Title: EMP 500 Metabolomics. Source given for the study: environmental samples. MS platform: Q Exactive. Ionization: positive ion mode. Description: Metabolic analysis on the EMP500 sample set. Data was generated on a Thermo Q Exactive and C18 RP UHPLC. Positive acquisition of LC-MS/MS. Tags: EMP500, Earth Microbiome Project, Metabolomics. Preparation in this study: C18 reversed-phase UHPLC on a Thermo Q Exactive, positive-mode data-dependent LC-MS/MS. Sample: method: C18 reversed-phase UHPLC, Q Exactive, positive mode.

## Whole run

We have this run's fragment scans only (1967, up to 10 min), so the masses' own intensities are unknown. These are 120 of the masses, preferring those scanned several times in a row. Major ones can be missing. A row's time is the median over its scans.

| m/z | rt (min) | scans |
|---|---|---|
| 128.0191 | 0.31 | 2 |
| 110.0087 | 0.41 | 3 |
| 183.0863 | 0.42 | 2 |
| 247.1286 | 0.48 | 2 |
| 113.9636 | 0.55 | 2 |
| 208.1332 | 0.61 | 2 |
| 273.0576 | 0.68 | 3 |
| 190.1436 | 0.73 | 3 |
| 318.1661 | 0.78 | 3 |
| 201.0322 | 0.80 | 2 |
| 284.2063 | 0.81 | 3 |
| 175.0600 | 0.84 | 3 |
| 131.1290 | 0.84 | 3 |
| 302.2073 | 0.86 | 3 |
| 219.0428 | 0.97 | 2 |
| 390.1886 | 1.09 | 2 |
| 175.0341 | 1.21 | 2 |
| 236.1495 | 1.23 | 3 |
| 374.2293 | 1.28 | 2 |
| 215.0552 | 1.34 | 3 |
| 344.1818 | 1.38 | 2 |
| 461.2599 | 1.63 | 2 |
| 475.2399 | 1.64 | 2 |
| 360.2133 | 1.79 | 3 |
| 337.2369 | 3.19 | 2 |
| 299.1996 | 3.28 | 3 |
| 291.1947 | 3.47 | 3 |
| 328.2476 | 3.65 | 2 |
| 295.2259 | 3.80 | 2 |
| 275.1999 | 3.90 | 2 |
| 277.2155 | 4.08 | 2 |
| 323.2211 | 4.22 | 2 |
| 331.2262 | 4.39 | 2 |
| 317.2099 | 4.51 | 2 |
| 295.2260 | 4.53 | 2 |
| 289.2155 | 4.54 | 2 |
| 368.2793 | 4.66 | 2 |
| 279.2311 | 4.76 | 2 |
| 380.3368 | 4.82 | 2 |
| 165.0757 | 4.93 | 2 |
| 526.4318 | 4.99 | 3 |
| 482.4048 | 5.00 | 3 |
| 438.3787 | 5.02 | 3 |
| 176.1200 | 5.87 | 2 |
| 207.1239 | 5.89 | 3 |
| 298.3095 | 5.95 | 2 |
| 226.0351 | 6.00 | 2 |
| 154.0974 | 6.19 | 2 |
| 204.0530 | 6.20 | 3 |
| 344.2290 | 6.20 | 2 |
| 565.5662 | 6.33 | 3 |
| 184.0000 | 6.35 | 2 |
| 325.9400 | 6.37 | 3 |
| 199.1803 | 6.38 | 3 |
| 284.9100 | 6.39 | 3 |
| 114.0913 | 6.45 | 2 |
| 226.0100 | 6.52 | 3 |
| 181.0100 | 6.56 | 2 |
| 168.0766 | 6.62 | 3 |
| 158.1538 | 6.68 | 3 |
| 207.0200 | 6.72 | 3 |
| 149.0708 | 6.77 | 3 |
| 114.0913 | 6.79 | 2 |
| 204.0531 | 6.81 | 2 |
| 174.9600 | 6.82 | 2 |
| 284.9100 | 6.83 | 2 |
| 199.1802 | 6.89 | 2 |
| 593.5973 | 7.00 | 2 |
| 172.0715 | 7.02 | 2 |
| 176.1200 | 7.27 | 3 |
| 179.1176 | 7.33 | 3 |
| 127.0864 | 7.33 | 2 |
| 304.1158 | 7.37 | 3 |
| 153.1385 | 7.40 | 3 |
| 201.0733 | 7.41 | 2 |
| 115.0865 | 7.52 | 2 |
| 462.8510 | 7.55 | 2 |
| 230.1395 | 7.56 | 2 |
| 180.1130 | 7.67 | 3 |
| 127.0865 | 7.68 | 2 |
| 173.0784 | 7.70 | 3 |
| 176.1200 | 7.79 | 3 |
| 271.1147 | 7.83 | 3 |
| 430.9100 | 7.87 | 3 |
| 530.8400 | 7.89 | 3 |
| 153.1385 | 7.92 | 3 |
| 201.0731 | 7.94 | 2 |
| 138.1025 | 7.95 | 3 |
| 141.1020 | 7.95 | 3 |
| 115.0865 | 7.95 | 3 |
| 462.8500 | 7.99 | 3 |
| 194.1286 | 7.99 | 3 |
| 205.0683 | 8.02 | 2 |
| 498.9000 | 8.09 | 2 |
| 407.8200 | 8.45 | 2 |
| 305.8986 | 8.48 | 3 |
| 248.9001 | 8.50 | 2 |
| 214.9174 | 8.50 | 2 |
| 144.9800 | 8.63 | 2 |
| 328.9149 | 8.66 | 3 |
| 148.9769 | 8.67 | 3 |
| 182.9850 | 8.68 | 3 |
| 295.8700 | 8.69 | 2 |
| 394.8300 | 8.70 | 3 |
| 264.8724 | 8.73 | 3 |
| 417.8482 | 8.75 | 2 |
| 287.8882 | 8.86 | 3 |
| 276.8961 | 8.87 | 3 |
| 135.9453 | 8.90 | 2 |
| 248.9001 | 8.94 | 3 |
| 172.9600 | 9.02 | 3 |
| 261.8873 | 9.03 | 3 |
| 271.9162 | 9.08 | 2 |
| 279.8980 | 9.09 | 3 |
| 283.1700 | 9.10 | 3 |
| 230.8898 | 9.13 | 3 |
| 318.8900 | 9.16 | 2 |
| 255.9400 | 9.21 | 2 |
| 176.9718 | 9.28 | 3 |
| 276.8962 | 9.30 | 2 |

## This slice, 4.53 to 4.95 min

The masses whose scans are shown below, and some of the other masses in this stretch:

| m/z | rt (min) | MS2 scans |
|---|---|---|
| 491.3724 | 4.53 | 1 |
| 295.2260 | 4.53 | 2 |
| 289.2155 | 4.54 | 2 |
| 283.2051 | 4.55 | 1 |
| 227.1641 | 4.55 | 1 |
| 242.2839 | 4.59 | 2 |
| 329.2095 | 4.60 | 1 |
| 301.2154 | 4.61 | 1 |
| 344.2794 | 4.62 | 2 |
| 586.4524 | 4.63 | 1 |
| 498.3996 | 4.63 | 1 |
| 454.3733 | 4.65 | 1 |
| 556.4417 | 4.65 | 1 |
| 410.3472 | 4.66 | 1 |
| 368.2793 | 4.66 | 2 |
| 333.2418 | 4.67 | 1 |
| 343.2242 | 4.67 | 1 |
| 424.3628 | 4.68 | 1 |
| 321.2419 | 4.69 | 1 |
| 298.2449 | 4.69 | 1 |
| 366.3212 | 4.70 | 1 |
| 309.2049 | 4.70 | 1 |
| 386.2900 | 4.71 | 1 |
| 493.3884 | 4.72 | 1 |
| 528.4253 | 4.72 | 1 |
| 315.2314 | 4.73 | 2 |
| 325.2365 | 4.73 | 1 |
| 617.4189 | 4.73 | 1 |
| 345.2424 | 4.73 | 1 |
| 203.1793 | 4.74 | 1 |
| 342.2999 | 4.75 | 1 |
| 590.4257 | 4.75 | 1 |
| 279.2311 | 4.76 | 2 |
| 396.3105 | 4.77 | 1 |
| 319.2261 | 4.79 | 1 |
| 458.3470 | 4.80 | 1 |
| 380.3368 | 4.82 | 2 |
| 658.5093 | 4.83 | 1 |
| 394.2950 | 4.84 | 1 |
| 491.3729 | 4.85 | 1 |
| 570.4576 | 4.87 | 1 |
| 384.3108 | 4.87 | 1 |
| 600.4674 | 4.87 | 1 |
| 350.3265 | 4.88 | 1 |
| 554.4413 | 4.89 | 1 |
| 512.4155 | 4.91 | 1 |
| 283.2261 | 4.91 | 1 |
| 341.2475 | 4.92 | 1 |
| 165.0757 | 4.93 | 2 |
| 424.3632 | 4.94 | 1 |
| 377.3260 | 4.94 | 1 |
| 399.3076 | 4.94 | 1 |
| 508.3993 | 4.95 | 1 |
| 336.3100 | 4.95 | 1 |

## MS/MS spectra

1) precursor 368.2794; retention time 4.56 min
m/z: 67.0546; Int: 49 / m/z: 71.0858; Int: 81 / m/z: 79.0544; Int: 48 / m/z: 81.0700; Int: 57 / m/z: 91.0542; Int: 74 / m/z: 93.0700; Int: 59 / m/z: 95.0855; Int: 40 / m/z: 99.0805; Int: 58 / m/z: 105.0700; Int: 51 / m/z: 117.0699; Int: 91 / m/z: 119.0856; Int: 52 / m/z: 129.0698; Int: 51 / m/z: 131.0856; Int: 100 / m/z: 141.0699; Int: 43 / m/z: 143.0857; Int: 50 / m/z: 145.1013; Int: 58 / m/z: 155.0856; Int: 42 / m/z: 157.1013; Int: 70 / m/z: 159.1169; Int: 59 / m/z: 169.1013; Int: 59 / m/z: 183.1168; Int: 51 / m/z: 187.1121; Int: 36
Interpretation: Composition C21H38NO4+; not identified further.
Peak formulas, by exact mass: 67.0546: C5H7+; 71.0858: C5H11+; 79.0544: C6H7+; 81.0700: C6H9+; 91.0542: C7H7+; 93.0700: C7H9+; 95.0855: C7H11+; 99.0805: C6H11O+; 105.0700: C8H9+; 117.0699: C9H9+; 119.0856: C9H11+; 129.0698: C10H9+; 131.0856: C10H11+; 141.0699: C11H9+; 143.0857: C11H11+; 145.1013: C11H13+; 155.0856: C12H11+; 157.1013: C12H13+; 159.1169: C12H15+; 169.1013: C13H13+; 183.1168: C14H15+; 187.1121: C13H15O+

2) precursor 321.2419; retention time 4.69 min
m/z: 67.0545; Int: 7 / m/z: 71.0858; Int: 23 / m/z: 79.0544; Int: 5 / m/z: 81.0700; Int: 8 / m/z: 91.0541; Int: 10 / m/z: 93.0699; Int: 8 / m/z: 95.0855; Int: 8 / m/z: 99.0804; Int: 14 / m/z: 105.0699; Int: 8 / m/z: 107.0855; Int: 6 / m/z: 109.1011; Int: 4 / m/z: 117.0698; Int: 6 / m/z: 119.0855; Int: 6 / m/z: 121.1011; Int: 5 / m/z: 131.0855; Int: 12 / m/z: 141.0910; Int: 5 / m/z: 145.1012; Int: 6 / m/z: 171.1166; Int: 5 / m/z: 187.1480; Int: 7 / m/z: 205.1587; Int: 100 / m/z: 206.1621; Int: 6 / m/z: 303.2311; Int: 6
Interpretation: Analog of FA 18:3;O; mass difference +26.0157, +C2H2. That gives C20H32O3 ([M+H]+). Probably C2H2 more (two carbons and a double bond); the site is not known. The formula is firmer than the structure.
Peak formulas, by exact mass: 67.0545: C5H7+; 71.0858: C5H11+; 79.0544: C6H7+; 81.0700: C6H9+; 91.0541: C7H7+; 93.0699: C7H9+; 95.0855: C7H11+; 99.0804: C6H11O+; 105.0699: C8H9+; 107.0855: C8H11+; 109.1011: C8H13+; 117.0698: C9H9+; 119.0855: C9H11+; 121.1011: C9H13+; 131.0855: C10H11+; 141.0910: C8H13O2+; 145.1012: C11H13+; 171.1166: C13H15+; 187.1480: C14H19+; 205.1587: C14H21O+; 303.2311: C20H31O2+ loss of H2O

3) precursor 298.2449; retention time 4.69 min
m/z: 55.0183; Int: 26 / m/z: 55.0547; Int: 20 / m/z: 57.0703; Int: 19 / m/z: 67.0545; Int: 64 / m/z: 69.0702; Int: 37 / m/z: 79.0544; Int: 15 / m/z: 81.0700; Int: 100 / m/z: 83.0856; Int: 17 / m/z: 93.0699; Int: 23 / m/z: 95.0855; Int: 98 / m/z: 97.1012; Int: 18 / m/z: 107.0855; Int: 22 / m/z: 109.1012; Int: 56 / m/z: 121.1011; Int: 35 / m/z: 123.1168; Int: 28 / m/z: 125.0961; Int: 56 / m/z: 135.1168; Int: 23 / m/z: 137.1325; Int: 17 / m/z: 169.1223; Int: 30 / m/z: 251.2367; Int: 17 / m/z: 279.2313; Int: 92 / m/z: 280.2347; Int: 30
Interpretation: Ion formula probably C18H33O3+. What was isolated is the M+1 isotope of that ion.

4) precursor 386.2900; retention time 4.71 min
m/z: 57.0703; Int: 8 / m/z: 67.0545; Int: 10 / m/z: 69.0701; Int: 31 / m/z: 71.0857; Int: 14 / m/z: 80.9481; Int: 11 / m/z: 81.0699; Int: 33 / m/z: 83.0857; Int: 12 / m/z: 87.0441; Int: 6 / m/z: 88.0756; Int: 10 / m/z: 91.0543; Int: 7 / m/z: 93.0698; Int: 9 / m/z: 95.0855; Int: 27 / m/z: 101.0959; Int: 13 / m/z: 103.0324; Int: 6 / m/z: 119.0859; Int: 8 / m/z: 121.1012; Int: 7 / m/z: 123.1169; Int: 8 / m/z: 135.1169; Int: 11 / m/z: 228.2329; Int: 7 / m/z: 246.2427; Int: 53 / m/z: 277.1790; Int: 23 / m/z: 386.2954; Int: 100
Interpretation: Composition C21H40NO5+; not identified further.
Peak formulas, by exact mass: 57.0703: C4H9+; 67.0545: C5H7+; 69.0701: C5H9+; 71.0857: C5H11+; 81.0699: C6H9+; 83.0857: C6H11+; 87.0441: C4H7O2+; 91.0543: C7H7+; 93.0698: C7H9+; 95.0855: C7H11+; 101.0959: C6H13O+; 119.0859: C9H11+; 121.1012: C9H13+; 123.1169: C9H15+; 135.1169: C10H15+; 228.2329: C14H30NO+; 246.2427: C14H32NO2+

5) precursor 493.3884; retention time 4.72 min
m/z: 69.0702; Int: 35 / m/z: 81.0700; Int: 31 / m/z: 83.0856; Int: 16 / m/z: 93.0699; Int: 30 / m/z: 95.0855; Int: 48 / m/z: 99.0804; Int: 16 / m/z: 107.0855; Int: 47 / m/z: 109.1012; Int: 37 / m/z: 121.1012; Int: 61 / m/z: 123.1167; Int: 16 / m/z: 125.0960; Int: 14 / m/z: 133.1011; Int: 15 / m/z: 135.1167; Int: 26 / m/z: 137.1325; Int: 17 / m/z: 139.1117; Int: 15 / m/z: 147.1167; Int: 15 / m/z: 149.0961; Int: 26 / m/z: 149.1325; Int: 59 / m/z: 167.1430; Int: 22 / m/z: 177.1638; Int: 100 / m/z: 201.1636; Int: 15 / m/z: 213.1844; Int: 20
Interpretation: C30H53O5+; most likely C30H52O5 as [M+H]+. No structure assigned.
Peak formulas, by exact mass: 69.0702: C5H9+; 81.0700: C6H9+; 83.0856: C6H11+; 93.0699: C7H9+; 95.0855: C7H11+; 99.0804: C6H11O+; 107.0855: C8H11+; 109.1012: C8H13+; 121.1012: C9H13+; 123.1167: C9H15+; 125.0960: C8H13O+; 133.1011: C10H13+; 135.1167: C10H15+; 137.1325: C10H17+; 139.1117: C9H15O+; 147.1167: C11H15+; 149.0961: C10H13O+; 149.1325: C11H17+; 167.1430: C11H19O+; 177.1638: C13H21+; 201.1636: C15H21+; 213.1844: C13H25O2+

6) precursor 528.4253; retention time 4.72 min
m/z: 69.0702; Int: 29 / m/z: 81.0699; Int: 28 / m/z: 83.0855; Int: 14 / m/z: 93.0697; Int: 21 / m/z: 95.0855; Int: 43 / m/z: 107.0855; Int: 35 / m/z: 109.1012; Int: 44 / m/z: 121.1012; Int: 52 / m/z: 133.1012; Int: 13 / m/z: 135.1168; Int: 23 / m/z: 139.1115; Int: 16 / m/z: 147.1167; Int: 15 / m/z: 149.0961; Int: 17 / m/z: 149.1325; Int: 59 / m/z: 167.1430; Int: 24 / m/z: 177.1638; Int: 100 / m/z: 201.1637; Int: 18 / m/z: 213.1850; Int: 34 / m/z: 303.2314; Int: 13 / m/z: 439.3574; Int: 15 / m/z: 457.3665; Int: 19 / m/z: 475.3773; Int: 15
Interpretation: Ion formula probably C30H58NO6+.
Peak formulas, by exact mass: 69.0702: C5H9+; 81.0699: C6H9+; 83.0855: C6H11+; 93.0697: C7H9+; 95.0855: C7H11+; 107.0855: C8H11+; 109.1012: C8H13+; 121.1012: C9H13+; 133.1012: C10H13+; 135.1168: C10H15+; 139.1115: C9H15O+; 147.1167: C11H15+; 149.0961: C10H13O+; 149.1325: C11H17+; 167.1430: C11H19O+; 177.1638: C13H21+; 201.1637: C15H21+; 213.1850: C13H25O2+; 439.3574: C30H47O2+; 457.3665: C30H49O3+; 475.3773: C30H51O4+ loss of 2 H2O + NH3

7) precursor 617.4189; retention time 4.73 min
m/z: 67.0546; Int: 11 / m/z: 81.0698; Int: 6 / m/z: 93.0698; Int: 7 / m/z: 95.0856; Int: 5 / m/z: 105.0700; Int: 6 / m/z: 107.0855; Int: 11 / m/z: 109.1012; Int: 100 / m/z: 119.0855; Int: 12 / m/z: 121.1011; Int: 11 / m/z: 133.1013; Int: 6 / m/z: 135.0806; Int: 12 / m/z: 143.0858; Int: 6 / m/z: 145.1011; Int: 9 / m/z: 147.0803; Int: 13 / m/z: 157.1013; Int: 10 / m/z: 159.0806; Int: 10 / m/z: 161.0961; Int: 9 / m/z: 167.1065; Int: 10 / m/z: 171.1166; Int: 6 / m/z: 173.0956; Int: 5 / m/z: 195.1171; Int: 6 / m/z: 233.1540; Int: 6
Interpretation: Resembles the [M+H]+ spectrum of Fucoxanthin (CC(=O)OC1CC(C)(C)C(=C=CC(C)=CC=CC(C)=CC=CC=C(C)C=CC=C(C)C(=O)CC23OC2(C)CC(O)CC3(C)C)C(C)(O)C1, m/z 659.4306); the precursor differs by -C2H2O. So [M+H]+ of C40H56O5. Suggests an acetyl group removed. Treat the relationship as a lead only.
Peak formulas, by exact mass: 67.0546: C5H7+; 81.0698: C6H9+; 93.0698: C7H9+; 95.0856: C7H11+; 105.0700: C8H9+; 107.0855: C8H11+; 109.1012: C8H13+; 119.0855: C9H11+; 121.1011: C9H13+; 133.1013: C10H13+; 135.0806: C9H11O+; 143.0858: C11H11+; 145.1011: C11H13+; 147.0803: C10H11O+; 157.1013: C12H13+; 159.0806: C11H11O+; 161.0961: C11H13O+; 171.1166: C13H15+; 173.0956: C12H13O+; 195.1171: C15H15+

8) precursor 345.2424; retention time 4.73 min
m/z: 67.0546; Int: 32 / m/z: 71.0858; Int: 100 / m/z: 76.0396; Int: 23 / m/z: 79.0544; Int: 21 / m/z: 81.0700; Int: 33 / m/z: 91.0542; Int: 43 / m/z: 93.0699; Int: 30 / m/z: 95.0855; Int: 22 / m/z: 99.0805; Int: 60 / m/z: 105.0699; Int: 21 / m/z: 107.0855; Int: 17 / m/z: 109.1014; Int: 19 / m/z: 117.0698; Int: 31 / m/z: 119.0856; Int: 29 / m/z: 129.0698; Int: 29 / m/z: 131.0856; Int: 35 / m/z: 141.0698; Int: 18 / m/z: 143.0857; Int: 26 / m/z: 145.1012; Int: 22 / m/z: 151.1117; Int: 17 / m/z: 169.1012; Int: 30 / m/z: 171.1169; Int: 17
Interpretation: Composition C22H33O3+; not identified further.
Peak formulas, by exact mass: 67.0546: C5H7+; 71.0858: C5H11+; 79.0544: C6H7+; 81.0700: C6H9+; 91.0542: C7H7+; 93.0699: C7H9+; 95.0855: C7H11+; 99.0805: C6H11O+; 105.0699: C8H9+; 107.0855: C8H11+; 109.1014: C8H13+; 117.0698: C9H9+; 119.0856: C9H11+; 129.0698: C10H9+; 131.0856: C10H11+; 141.0698: C11H9+; 143.0857: C11H11+; 145.1012: C11H13+; 151.1117: C10H15O+; 169.1012: C13H13+; 171.1169: C13H15+

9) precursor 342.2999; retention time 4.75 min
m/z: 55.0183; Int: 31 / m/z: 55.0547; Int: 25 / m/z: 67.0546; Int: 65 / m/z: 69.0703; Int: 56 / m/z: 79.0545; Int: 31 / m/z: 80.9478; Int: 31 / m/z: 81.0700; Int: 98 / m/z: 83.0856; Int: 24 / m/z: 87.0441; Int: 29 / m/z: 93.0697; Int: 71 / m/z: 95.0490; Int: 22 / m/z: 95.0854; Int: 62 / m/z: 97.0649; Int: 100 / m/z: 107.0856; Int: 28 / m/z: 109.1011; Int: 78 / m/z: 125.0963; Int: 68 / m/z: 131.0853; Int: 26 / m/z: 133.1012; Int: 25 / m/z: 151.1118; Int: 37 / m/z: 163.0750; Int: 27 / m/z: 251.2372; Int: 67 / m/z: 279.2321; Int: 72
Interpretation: Ion formula probably C20H40NO3+.
Peak formulas, by exact mass: 55.0183: C3H3O+; 55.0547: C4H7+; 67.0546: C5H7+; 69.0703: C5H9+; 79.0545: C6H7+; 81.0700: C6H9+; 83.0856: C6H11+; 87.0441: C4H7O2+; 93.0697: C7H9+; 95.0490: C6H7O+; 95.0854: C7H11+; 97.0649: C6H9O+; 107.0856: C8H11+; 109.1011: C8H13+; 125.0963: C8H13O+; 131.0853: C10H11+; 133.1012: C10H13+; 151.1118: C10H15O+; 251.2372: C17H31O+ loss of C3H9NO2; 279.2321: C18H31O2+

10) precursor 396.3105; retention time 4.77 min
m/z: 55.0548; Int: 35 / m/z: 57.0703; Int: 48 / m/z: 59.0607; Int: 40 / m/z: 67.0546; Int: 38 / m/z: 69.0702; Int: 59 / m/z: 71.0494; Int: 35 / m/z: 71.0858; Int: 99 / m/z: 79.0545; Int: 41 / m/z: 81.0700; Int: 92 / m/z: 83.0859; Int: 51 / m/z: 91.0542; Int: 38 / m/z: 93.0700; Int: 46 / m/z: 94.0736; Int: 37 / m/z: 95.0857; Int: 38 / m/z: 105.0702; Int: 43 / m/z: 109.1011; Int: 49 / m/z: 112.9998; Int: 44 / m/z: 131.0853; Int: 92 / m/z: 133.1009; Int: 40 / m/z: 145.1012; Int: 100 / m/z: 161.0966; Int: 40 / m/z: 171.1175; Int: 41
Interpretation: C23H42NO4+; most likely C23H38O4 as [M+NH4]+. No structure assigned.
Peak formulas, by exact mass: 55.0548: C4H7+; 57.0703: C4H9+; 67.0546: C5H7+; 69.0702: C5H9+; 71.0494: C4H7O+; 71.0858: C5H11+; 79.0545: C6H7+; 81.0700: C6H9+; 83.0859: C6H11+; 91.0542: C7H7+; 93.0700: C7H9+; 95.0857: C7H11+; 105.0702: C8H9+; 109.1011: C8H13+; 131.0853: C10H11+; 133.1009: C10H13+; 145.1012: C11H13+; 161.0966: C11H13O+; 171.1175: C13H15+
Ranked candidates for C23H38O4 [M+NH4]+: Meteneprost, C=C1CC(O)C(C=CC(O)C(C)(C)CCCC)C1CC=CCCCC(=O)O: 8%; CCCCC(C)CC(O)C=CC1C(O)CC2C=C(CCCCC(=O)O)CC21: 6%; not listed: 86%

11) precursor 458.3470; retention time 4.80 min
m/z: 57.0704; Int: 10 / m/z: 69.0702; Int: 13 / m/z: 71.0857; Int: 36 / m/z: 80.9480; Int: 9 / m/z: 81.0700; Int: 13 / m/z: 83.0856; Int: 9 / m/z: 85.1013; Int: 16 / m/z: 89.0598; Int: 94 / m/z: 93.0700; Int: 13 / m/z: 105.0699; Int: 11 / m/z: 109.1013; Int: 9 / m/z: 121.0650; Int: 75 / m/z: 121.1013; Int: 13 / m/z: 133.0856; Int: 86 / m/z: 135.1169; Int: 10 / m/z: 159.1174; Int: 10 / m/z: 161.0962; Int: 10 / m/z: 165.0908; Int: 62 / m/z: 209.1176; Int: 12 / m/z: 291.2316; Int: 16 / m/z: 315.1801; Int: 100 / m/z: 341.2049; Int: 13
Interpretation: Composition C25H48NO6+; not identified further.
Peak formulas, by exact mass: 57.0704: C4H9+; 69.0702: C5H9+; 71.0857: C5H11+; 81.0700: C6H9+; 83.0856: C6H11+; 85.1013: C6H13+; 93.0700: C7H9+; 105.0699: C8H9+; 109.1013: C8H13+; 121.0650: C8H9O+; 121.1013: C9H13+; 135.1169: C10H15+; 159.1174: C12H15+; 161.0962: C11H13O+; 165.0908: C10H13O2+; 209.1176: C12H17O3+; 315.1801: C16H27O6+

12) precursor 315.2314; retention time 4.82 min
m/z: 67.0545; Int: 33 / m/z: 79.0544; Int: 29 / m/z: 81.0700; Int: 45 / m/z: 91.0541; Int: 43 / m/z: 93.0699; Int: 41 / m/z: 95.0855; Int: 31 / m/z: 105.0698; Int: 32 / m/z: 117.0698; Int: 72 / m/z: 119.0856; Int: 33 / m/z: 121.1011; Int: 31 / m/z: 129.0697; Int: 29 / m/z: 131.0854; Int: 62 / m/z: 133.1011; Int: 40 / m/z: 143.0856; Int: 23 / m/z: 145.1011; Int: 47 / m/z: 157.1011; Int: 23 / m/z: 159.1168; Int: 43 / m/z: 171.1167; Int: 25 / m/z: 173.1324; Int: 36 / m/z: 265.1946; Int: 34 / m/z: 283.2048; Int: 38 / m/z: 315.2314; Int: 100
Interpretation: Tentatively the lipid FA 20:5;O methyl ester (C21H32O3, [M+H-H2O]+).
Peak formulas, by exact mass: 67.0545: C5H7+; 79.0544: C6H7+; 81.0700: C6H9+; 91.0541: C7H7+; 93.0699: C7H9+; 95.0855: C7H11+; 105.0698: C8H9+; 117.0698: C9H9+; 119.0856: C9H11+; 121.1011: C9H13+; 129.0697: C10H9+; 131.0854: C10H11+; 133.1011: C10H13+; 143.0856: C11H11+; 145.1011: C11H13+; 157.1011: C12H13+; 159.1168: C12H15+; 171.1167: C13H15+; 173.1324: C13H17+; 265.1946: C20H25+; 283.2048: C20H27O+ loss of CH4O; 315.2314: C21H31O2+ precursor

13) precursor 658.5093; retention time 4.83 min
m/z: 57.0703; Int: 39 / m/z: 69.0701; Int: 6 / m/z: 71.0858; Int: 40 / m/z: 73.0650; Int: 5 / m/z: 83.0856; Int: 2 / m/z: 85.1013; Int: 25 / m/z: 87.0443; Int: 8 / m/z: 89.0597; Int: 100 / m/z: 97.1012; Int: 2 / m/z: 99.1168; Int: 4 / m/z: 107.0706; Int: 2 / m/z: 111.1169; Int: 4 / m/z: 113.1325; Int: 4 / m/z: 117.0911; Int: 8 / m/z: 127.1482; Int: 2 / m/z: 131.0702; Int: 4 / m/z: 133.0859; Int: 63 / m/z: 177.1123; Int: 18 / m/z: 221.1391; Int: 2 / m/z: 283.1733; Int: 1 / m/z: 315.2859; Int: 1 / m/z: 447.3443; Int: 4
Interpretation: Tentatively C13-Alcohol-10-ethoxylate, CCCCCCCCCCCCCOCCOCCOCCOCCOCCOCCOCCOCCOCCOCCO or a related isomer (C33H68O11, [M+NH4]+).
Peak formulas, by exact mass: 57.0703: C4H9+; 69.0701: C5H9+; 71.0858: C5H11+; 73.0650: C4H9O+; 85.1013: C6H13+; 87.0443: C4H7O2+; 89.0597: C4H9O2+; 99.1168: C7H15+; 111.1169: C8H15+; 113.1325: C8H17+; 117.0911: C6H13O2+; 133.0859: C6H13O3+; 177.1123: C8H17O4+
Ranked candidates for C33H68O11 [M+NH4]+: C13-Alcohol-10-ethoxylate, CCCCCCCCCCCCCOCCOCCOCCOCCOCCOCCOCCOCCOCCOCCO: 38%; CC(C)CCCCCCCCCCOCCOCCOCCOCCOCCOCCOCCOCCOCCOCCO: 4%; not listed: 58%

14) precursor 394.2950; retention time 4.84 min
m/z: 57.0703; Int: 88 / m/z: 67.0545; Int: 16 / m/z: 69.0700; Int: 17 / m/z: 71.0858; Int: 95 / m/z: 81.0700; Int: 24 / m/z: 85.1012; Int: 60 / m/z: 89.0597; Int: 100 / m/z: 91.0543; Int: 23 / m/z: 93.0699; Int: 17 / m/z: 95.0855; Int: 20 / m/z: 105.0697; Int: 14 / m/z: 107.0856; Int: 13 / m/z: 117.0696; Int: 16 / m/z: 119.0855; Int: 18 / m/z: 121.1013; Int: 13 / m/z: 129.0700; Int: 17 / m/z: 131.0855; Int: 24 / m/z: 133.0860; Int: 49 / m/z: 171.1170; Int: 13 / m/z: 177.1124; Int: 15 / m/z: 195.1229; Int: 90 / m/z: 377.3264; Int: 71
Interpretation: Ion formula probably C23H40NO4+.
Peak formulas, by exact mass: 57.0703: C4H9+; 67.0545: C5H7+; 69.0700: C5H9+; 71.0858: C5H11+; 81.0700: C6H9+; 85.1012: C6H13+; 91.0543: C7H7+; 93.0699: C7H9+; 95.0855: C7H11+; 105.0697: C8H9+; 107.0856: C8H11+; 117.0696: C9H9+; 119.0855: C9H11+; 121.1013: C9H13+; 129.0700: C10H9+; 131.0855: C10H11+; 171.1170: C13H15+

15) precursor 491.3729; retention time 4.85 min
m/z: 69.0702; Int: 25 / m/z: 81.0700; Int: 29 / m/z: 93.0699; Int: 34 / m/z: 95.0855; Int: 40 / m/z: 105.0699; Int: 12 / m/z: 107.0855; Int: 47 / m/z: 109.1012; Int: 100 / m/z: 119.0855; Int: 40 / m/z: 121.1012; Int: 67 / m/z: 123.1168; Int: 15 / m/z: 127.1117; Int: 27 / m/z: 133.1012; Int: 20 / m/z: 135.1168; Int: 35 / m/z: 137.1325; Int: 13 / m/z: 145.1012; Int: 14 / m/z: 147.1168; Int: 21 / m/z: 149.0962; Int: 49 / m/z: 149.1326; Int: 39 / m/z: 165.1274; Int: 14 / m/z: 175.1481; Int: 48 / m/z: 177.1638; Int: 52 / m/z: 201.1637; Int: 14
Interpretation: C30H51O5+; most likely C30H50O5 as [M+H]+. No structure assigned.
Peak formulas, by exact mass: 69.0702: C5H9+; 81.0700: C6H9+; 93.0699: C7H9+; 95.0855: C7H11+; 105.0699: C8H9+; 107.0855: C8H11+; 109.1012: C8H13+; 119.0855: C9H11+; 121.1012: C9H13+; 123.1168: C9H15+; 127.1117: C8H15O+; 133.1012: C10H13+; 135.1168: C10H15+; 137.1325: C10H17+; 145.1012: C11H13+; 147.1168: C11H15+; 149.0962: C10H13O+; 149.1326: C11H17+; 165.1274: C11H17O+; 175.1481: C13H19+; 177.1638: C13H21+; 201.1637: C15H21+

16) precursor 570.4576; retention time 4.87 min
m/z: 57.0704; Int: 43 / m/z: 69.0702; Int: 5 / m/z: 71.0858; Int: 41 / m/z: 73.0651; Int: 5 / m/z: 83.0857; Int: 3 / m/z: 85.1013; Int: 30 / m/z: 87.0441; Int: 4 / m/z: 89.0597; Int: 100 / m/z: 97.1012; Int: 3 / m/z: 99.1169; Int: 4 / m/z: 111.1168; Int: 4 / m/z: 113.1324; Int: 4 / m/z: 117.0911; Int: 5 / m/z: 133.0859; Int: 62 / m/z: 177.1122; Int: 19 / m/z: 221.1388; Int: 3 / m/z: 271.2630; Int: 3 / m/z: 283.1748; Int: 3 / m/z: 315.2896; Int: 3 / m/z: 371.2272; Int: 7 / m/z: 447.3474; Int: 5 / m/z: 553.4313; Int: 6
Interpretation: Tentatively CCCCCCCCCCCCCOCCOCCOCCOCCOCCOCCOCCOCCO or a related isomer (C29H60O9, [M+NH4]+).
Peak formulas, by exact mass: 57.0704: C4H9+; 69.0702: C5H9+; 71.0858: C5H11+; 73.0651: C4H9O+; 85.1013: C6H13+; 87.0441: C4H7O2+; 89.0597: C4H9O2+; 111.1168: C8H15+; 113.1324: C8H17+; 117.0911: C6H13O2+; 133.0859: C6H13O3+; 177.1122: C8H17O4+; 371.2272: C16H35O9+; 553.4313: C29H61O9+ loss of NH3
Ranked candidates for C29H60O9 [M+NH4]+: CCCCCCCCCCCCCOCCOCCOCCOCCOCCOCCOCCOCCO: 41%; CC(C)CCCCCCCCCCOCCOCCOCCOCCOCCOCCOCCOCCO: 10%; not listed: 49%

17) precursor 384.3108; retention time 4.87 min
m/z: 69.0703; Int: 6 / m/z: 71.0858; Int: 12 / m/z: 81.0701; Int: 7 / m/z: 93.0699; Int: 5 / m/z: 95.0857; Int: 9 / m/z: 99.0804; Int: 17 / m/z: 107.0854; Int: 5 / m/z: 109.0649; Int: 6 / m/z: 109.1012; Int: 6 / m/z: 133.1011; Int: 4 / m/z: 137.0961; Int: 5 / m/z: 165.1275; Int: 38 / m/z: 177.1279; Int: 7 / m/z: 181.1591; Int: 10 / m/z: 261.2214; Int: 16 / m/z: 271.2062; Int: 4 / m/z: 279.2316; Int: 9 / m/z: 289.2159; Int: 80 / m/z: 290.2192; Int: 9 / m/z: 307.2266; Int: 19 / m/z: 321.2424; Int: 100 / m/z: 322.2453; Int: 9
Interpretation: C22H42NO4+; most likely C22H38O4 as [M+NH4]+. No structure assigned.
Peak formulas, by exact mass: 69.0703: C5H9+; 71.0858: C5H11+; 81.0701: C6H9+; 93.0699: C7H9+; 95.0857: C7H11+; 99.0804: C6H11O+; 107.0854: C8H11+; 109.0649: C7H9O+; 109.1012: C8H13+; 133.1011: C10H13+; 137.0961: C9H13O+; 165.1275: C11H17O+; 177.1279: C12H17O+; 181.1591: C12H21O+; 271.2062: C19H27O+; 279.2316: C18H31O2+; 289.2159: C19H29O2+; 307.2266: C19H31O3+; 321.2424: C20H33O3+

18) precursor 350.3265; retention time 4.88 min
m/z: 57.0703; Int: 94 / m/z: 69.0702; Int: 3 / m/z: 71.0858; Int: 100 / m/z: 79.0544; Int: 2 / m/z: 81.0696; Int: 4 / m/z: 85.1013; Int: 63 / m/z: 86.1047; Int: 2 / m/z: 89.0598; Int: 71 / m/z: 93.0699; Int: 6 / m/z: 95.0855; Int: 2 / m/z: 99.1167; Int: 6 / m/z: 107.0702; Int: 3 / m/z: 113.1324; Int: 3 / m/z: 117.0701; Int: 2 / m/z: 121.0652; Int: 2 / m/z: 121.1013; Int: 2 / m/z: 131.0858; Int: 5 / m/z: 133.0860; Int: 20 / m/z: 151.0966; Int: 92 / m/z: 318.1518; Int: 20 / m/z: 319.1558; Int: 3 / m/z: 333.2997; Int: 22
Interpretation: Tentatively 2-[2-(2-tridecoxyethoxy)ethoxy]ethanol, CCCCCCCCCCCCCOCCOCCOCCO or a related isomer (C19H40O4, [M+NH4]+).
Peak formulas, by exact mass: 57.0703: C4H9+; 71.0858: C5H11+; 81.0696: C6H9+; 85.1013: C6H13+; 93.0699: C7H9+; 99.1167: C7H15+; 151.0966: C6H15O4+; 333.2997: C19H41O4+ loss of NH3

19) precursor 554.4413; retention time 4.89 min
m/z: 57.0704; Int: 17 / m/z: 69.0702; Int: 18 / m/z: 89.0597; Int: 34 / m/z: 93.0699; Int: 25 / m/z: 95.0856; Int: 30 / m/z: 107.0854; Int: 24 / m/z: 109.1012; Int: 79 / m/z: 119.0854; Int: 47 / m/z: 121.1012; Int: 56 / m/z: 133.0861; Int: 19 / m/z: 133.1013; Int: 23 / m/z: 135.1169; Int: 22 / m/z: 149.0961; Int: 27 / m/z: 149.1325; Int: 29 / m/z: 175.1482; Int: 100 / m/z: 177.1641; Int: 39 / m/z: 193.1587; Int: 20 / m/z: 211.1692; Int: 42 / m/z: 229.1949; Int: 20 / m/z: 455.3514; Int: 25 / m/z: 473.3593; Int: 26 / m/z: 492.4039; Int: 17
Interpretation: Ion formula probably C32H60NO6+.
Peak formulas, by exact mass: 57.0704: C4H9+; 69.0702: C5H9+; 93.0699: C7H9+; 95.0856: C7H11+; 107.0854: C8H11+; 109.1012: C8H13+; 119.0854: C9H11+; 121.1012: C9H13+; 133.1013: C10H13+; 135.1169: C10H15+; 149.0961: C10H13O+; 149.1325: C11H17+; 175.1482: C13H19+; 177.1641: C13H21+; 193.1587: C13H21O+; 211.1692: C13H23O2+; 229.1949: C17H25+; 455.3514: C30H47O3+; 492.4039: C30H54NO4+ loss of C2H6O2

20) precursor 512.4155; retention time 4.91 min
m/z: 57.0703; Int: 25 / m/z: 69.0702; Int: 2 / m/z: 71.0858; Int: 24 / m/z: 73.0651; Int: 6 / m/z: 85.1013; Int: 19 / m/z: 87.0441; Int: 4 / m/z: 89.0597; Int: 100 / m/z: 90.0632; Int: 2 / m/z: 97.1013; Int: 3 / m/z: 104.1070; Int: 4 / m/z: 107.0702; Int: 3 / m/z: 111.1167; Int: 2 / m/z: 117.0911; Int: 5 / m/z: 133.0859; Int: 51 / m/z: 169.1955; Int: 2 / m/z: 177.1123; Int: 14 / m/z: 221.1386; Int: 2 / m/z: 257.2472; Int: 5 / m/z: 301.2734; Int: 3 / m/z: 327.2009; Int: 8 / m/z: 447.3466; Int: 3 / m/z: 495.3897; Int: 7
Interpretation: Tentatively Dodecylheptaglycol, CCCCCCCCCCCCOCCOCCOCCOCCOCCOCCOCCO or a related isomer (C26H54O8, [M+NH4]+).
Peak formulas, by exact mass: 57.0703: C4H9+; 71.0858: C5H11+; 73.0651: C4H9O+; 85.1013: C6H13+; 89.0597: C4H9O2+; 117.0911: C6H13O2+; 133.0859: C6H13O3+; 177.1123: C8H17O4+; 257.2472: C16H33O2+; 327.2009: C14H31O8+; 495.3897: C26H55O8+ loss of NH3

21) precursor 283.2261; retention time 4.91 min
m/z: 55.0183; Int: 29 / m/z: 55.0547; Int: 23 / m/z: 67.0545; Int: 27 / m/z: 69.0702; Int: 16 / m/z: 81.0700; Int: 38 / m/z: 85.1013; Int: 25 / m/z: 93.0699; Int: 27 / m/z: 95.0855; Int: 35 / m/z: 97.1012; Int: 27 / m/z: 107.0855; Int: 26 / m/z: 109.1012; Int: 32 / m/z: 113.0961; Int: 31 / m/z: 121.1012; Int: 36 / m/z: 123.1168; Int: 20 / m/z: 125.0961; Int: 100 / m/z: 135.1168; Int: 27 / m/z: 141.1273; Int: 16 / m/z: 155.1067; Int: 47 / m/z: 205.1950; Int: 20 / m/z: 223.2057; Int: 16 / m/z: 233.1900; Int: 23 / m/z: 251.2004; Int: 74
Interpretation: Tentatively the lipid FA 16:2;O methyl ester (C17H30O3, [M+H]+).
Peak formulas, by exact mass: 55.0183: C3H3O+; 55.0547: C4H7+; 67.0545: C5H7+; 69.0702: C5H9+; 81.0700: C6H9+; 85.1013: C6H13+; 93.0699: C7H9+; 95.0855: C7H11+; 97.1012: C7H13+; 107.0855: C8H11+; 109.1012: C8H13+; 113.0961: C7H13O+; 121.1012: C9H13+; 123.1168: C9H15+; 125.0961: C8H13O+; 135.1168: C10H15+; 141.1273: C9H17O+; 155.1067: C9H15O2+; 205.1950: C15H25+ loss of C2H6O3; 223.2057: C15H27O+ loss of C2H4O2; 233.1900: C16H25O+; 251.2004: C16H27O2+ loss of CH4O

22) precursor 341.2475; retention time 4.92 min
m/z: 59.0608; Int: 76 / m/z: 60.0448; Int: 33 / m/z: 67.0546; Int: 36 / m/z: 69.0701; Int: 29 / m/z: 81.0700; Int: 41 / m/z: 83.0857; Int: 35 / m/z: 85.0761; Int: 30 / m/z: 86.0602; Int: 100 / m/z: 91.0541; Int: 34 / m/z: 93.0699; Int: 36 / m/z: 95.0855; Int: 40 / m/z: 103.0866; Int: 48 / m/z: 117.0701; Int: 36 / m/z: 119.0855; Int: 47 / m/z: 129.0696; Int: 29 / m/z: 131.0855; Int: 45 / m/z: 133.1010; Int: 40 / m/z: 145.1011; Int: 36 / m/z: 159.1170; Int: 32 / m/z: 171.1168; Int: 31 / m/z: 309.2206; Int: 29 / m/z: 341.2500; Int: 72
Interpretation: Precursor loses CH4O to 309.2206. By mass alone: 171.1168 C13H15+, 159.1170 C12H15+, 145.1011 C11H13+, 133.1010 C10H13+, 131.0855 C10H11+, 129.0696 C10H9+, 119.0855 C9H11+, 117.0701 C9H9+, 103.0866 C4H11N2O+, 95.0855 C7H11+, 93.0699 C7H9+, 91.0541 C7H7+, 86.0602 C4H8NO+, 85.0761 C4H9N2+, 83.0857 C6H11+, 81.0700 C6H9+, 69.0701 C5H9+, 67.0546 C5H7+, 60.0448 C2H6NO+, 59.0608 C2H7N2+.

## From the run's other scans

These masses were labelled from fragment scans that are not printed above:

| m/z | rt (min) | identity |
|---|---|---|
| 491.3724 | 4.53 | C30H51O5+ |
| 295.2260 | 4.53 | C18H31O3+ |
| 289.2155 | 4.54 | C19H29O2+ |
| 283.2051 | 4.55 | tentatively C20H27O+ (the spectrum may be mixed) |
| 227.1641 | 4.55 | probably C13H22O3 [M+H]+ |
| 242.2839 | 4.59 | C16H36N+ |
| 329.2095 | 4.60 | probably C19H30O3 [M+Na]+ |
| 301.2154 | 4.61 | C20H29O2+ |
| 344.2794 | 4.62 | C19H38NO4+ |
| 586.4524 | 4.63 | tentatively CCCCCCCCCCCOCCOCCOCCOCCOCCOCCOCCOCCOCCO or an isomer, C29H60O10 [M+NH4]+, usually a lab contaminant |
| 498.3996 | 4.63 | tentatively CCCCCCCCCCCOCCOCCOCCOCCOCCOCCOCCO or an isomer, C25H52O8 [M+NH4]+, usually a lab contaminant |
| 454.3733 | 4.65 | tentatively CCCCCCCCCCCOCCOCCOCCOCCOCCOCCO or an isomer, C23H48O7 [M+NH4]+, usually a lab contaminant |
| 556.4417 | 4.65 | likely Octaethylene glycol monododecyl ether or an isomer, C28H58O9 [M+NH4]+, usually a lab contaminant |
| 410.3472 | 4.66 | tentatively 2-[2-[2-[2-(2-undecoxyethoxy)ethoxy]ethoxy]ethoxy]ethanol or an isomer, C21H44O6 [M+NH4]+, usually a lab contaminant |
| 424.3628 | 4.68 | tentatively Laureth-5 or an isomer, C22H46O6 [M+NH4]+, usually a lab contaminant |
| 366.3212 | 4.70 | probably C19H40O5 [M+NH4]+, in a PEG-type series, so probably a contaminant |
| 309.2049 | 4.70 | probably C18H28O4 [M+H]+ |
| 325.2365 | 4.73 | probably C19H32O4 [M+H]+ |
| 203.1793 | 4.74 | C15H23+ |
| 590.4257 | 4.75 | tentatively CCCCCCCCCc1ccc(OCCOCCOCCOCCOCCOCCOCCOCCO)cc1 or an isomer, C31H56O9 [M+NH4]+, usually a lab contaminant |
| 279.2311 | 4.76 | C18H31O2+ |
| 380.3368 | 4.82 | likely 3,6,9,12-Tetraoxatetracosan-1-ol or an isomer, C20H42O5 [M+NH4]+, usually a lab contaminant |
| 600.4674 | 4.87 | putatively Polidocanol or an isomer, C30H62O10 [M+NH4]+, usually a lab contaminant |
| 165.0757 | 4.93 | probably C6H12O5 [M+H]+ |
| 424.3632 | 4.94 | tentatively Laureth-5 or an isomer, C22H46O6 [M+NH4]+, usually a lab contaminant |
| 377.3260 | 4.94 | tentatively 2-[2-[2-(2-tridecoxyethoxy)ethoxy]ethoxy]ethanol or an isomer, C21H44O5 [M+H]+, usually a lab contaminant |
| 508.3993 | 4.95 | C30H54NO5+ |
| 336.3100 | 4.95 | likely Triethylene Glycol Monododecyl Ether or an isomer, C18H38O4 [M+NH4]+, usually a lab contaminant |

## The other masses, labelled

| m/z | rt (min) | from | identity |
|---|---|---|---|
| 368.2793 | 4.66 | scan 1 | C21H38NO4+ |
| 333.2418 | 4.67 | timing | probably [M+H]+ of the molecule that gives 315.2314 (tentatively FA 20:5;O methyl ester) |
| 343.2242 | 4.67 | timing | probably [M+Na]+ of the molecule that gives 321.2419 (C20H32O3) |
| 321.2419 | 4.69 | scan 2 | probably C20H32O3 [M+H]+ |
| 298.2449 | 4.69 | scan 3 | perhaps an isotope peak of C18H33O3+ |
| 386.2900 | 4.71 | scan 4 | C21H40NO5+ |
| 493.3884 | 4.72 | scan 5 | probably C30H52O5 [M+H]+ |
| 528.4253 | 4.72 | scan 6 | tentatively C30H58NO6+ |
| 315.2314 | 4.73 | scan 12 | tentatively FA 20:5;O methyl ester, C21H32O3 [M+H-H2O]+ |
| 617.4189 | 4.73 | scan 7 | probably C40H56O5 [M+H]+ |
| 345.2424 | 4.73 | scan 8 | C22H33O3+ |
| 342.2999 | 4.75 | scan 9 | tentatively C20H40NO3+ |
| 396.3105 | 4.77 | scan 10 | probably C23H38O4 [M+NH4]+ |
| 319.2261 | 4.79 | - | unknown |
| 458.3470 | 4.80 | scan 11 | C25H48NO6+ |
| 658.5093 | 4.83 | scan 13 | tentatively C13-Alcohol-10-ethoxylate or an isomer, C33H68O11 [M+NH4]+, usually a lab contaminant |
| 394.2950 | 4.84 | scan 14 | tentatively C23H40NO4+ |
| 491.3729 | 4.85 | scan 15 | probably C30H50O5 [M+H]+ |
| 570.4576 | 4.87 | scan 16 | tentatively CCCCCCCCCCCCCOCCOCCOCCOCCOCCOCCOCCOCCO or an isomer, C29H60O9 [M+NH4]+, usually a lab contaminant |
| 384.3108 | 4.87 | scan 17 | probably C22H38O4 [M+NH4]+ |
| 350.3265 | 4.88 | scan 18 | tentatively 2-[2-(2-tridecoxyethoxy)ethoxy]ethanol or an isomer, C19H40O4 [M+NH4]+, usually a lab contaminant |
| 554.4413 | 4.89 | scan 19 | tentatively C32H60NO6+ |
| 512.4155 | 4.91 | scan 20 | tentatively Dodecylheptaglycol or an isomer, C26H54O8 [M+NH4]+, usually a lab contaminant |
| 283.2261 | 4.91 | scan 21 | tentatively FA 16:2;O methyl ester, C17H30O3 [M+H]+ |
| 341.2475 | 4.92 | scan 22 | unknown |
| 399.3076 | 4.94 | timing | probably [M+Na]+ of the molecule that gives 377.3260 (C21H44O5), usually a lab contaminant |

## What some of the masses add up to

- At 4.69 min, 2 masses probably come from one molecule, C20H32O3: 321.2419 [M+H]+ and 343.2242 [M+Na]+.
- At 4.73 min, 2 masses probably come from one molecule, tentatively FA 20:5;O methyl ester (C21H32O3): 315.2314 [M+H-H2O]+ and 333.2418 [M+H]+.
- At 4.94 min, 2 masses probably come from one molecule, tentatively 2-[2-[2-(2-tridecoxyethoxy)ethoxy]ethoxy]ethanol or an isomer (C21H44O5), usually a lab contaminant: 377.3260 [M+H]+ and 399.3076 [M+Na]+.